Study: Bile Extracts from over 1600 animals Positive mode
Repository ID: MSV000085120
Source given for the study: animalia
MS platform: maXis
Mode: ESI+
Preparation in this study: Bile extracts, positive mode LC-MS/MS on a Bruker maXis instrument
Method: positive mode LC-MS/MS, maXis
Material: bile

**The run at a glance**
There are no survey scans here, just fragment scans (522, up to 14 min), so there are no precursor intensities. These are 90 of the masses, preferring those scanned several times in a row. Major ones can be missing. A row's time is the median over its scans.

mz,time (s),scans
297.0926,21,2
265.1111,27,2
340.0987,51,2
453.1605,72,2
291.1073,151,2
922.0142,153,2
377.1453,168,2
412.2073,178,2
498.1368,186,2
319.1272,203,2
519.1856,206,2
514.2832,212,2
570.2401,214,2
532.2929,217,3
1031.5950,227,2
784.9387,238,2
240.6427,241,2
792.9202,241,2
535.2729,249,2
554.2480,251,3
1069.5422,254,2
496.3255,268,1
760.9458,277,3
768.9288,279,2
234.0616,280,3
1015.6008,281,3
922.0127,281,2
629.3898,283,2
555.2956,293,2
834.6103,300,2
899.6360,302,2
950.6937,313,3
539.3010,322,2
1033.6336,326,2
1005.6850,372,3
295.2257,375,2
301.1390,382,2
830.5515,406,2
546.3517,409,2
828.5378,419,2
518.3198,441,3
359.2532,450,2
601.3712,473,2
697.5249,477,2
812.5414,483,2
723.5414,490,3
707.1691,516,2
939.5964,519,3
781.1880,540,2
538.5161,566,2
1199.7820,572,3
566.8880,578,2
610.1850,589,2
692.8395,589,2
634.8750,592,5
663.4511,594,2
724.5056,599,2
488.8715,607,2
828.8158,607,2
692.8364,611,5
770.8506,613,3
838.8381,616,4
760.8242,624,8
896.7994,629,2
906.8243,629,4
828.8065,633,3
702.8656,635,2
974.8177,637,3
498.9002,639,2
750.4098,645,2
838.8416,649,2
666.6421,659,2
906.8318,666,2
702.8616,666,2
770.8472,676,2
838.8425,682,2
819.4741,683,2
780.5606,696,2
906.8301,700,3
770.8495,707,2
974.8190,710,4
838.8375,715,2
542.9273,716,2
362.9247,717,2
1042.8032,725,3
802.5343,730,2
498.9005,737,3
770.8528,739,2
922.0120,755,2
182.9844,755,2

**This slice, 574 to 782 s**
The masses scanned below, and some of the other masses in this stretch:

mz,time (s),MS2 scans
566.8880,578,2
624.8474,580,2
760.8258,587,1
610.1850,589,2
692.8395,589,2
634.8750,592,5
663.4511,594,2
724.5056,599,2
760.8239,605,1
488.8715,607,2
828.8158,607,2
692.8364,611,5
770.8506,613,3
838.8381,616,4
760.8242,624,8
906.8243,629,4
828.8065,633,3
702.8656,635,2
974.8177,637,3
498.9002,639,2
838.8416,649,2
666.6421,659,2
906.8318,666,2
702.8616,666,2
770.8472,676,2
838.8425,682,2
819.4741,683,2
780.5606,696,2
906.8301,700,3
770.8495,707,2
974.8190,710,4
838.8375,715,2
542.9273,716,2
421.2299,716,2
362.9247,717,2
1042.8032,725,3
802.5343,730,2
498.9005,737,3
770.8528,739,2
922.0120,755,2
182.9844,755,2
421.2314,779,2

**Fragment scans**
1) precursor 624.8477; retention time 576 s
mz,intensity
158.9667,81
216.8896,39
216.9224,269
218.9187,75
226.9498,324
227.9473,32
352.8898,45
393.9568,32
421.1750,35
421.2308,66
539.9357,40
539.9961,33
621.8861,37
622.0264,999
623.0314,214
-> Reads as inorganic or metal-containing ion. This scan alone may not settle the call. Estimated probability 0.72.

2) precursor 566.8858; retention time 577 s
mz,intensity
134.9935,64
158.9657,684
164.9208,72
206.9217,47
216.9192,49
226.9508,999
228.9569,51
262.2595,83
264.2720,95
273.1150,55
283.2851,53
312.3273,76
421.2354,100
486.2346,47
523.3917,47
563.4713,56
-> Reads as salt cluster ion. Estimated probability 0.64.

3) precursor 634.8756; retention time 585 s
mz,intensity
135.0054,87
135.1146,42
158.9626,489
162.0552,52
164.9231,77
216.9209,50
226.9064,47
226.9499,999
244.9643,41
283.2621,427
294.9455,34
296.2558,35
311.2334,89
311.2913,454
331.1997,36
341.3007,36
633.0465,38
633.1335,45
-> Reads as salt cluster ion. Estimated probability 0.80.

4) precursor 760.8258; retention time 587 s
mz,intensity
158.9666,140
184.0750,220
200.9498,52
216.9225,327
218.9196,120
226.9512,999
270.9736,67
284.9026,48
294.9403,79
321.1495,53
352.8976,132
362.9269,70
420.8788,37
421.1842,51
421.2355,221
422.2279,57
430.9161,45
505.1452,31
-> Reads as salt cluster ion (C10H10O20ClNa12+). Estimated probability 0.61.

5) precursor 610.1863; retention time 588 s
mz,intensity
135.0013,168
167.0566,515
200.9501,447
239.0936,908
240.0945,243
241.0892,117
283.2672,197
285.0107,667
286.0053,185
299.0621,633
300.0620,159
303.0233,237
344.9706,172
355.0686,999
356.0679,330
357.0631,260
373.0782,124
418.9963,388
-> Reads as siloxane background ion. This scan alone may not settle the call. Estimated probability 0.90.

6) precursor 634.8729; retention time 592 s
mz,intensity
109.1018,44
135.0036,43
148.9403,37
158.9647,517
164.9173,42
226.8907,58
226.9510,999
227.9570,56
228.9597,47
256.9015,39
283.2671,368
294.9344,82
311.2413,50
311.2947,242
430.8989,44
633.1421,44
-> Reads as salt cluster ion. Estimated probability 0.80.

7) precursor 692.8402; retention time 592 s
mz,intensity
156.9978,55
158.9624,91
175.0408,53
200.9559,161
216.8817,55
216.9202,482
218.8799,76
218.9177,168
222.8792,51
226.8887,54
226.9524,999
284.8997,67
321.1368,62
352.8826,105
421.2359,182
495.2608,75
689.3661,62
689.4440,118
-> Reads as inorganic or metal-containing ion. Estimated probability 0.80.

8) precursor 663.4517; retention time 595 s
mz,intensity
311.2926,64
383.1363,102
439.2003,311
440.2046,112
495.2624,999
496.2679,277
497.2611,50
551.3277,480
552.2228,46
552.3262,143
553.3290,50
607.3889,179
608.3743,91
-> Mass differences fit C4H8 to 607.3889. Likely Tris(2,4-di-tert-butylphenyl)phosphate, CC(C)(C)c1ccc(OP(=O)(Oc2ccc(C(C)(C)C)cc2C(C)(C)C)Oc2ccc(C(C)(C)C)cc2C(C)(C)C)c(C(C)(C)C)c1 (C42H63O4P, [M+H]+). Estimated probability 0.82. Likely class: Organic phosphoric acids and derivatives.
Structure candidates for C42H63O4P [M+H]+, most likely first:
- Tris(2,4-di-tert-butylphenyl)phosphate, CC(C)(C)c1ccc(OP(=O)(Oc2ccc(C(C)(C)C)cc2C(C)(C)C)Oc2ccc(C(C)(C)C)cc2C(C)(C)C)c(C(C)(C)C)c1 0.82
- something else 0.18

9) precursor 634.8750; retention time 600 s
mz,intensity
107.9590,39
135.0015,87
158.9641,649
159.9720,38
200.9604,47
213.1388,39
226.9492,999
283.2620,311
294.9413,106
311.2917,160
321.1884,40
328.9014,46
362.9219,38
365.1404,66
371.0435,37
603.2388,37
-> Reads as salt cluster ion. Estimated probability 0.80.

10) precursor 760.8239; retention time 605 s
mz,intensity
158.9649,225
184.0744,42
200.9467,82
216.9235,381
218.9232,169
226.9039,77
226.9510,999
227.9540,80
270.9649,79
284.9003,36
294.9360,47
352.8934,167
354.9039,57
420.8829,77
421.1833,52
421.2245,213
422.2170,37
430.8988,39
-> Reads as salt cluster ion (C10H10O20ClNa12+). Estimated probability 0.61.

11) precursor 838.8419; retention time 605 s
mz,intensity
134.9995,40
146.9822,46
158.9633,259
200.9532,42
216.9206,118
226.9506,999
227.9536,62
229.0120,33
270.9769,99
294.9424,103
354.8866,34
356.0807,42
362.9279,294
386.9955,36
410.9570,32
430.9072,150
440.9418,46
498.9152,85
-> Reads as salt cluster ion. Estimated probability 0.89.

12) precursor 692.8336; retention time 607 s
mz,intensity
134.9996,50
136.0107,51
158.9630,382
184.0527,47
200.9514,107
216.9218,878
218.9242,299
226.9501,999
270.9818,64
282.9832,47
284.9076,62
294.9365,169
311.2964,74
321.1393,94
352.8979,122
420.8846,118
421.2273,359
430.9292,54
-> Reads as inorganic or metal-containing ion. Estimated probability 0.80.

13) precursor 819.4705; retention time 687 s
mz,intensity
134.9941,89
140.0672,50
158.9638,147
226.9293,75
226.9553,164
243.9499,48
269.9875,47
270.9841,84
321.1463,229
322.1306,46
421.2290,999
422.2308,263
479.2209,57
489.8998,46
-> The ion is C36H78NaO14P2+. Estimated probability 0.99. Likely class: Organic phosphoric acids and derivatives.

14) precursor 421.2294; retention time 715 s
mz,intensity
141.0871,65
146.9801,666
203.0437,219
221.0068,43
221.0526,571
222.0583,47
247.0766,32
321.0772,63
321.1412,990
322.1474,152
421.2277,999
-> The ion is C18H39NaO7P+. Estimated probability 1.00. Likely class: Organic phosphoric acids and derivatives.

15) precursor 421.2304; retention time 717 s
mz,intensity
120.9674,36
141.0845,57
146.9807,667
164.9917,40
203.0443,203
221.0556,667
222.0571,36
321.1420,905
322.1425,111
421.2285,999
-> The ion is C18H39NaO7P+. Estimated probability 1.00. Likely class: Organic phosphoric acids and derivatives.

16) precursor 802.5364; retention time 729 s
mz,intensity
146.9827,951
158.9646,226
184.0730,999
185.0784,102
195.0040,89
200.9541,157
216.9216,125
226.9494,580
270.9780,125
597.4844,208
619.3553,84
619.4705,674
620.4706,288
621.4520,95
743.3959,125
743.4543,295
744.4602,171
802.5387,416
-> The ion is C44H78NNaO8P+. Estimated probability 0.92. Likely class: Glycerophospholipids. Another ion of the same compound would help confirm this.

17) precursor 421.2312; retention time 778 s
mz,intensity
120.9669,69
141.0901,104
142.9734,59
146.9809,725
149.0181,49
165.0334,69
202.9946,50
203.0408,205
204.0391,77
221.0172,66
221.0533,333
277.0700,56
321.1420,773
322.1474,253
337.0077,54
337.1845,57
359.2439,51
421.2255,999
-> [M+Na]+ of C18H39O7P. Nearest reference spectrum Tri(butoxyethyl)phosphate, CCCCOCCOP(=O)(OCCOCCCC)OCCOCCCC; the fit is partial, so an isomer is as likely. Belongs to Organic acids and derivatives / Organic phosphoric acids and derivatives.

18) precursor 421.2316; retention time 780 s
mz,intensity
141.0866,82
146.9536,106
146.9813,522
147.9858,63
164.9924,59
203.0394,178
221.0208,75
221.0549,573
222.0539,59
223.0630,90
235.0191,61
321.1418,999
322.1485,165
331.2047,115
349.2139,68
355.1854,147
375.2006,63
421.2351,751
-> C18H39NaO7P+; most likely C18H39O7P as [M+Na]+. No structure assigned. Estimated probability 0.95. Likely class: Organic phosphoric acids and derivatives.
Structure candidates for C18H39O7P [M+Na]+, most likely first:
- Tri(butoxyethyl)phosphate, CCCCOCCOP(=O)(OCCOCCCC)OCCOCCCC 0.16
- something else 0.84

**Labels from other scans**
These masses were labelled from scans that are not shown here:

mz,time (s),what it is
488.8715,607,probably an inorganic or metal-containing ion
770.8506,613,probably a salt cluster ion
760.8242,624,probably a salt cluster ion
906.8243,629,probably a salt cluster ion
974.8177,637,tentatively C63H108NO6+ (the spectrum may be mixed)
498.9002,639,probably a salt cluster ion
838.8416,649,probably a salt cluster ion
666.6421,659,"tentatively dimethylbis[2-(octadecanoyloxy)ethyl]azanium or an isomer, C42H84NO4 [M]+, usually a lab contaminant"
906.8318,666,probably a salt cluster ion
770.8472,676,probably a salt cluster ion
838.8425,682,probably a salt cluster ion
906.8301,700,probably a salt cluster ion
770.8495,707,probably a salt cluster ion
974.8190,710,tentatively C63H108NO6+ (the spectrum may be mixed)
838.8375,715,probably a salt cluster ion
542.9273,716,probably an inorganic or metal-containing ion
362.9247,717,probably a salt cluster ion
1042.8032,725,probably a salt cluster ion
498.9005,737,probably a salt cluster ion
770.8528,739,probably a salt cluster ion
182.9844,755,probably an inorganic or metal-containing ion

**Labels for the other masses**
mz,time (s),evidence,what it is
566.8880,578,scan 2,probably a salt cluster ion
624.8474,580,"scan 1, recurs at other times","probably an inorganic or metal-containing ion (perhaps background, or a peak's tail)"
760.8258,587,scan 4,probably a salt cluster ion
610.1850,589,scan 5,probably a siloxane background ion
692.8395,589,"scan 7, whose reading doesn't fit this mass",unknown
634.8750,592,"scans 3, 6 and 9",probably a salt cluster ion
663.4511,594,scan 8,"likely Tris(2,4-di-tert-butylphenyl)phosphate, C42H63O4P [M+H]+, usually a lab contaminant"
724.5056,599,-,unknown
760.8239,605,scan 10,probably a salt cluster ion
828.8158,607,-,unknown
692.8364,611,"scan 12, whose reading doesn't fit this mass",unknown
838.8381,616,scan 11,probably a salt cluster ion
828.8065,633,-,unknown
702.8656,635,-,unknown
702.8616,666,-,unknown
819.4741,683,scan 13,C36H78NaO14P2+
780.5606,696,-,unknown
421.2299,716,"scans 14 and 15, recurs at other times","C18H39NaO7P+ (perhaps background, or a peak's tail)"
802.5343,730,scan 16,probably C44H78NNaO8P+
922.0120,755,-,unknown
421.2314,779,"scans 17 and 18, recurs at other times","tentatively Tri(butoxyethyl)phosphate or an isomer, C18H39O7P [M+Na]+, usually a lab contaminant (perhaps background, or a peak's tail)"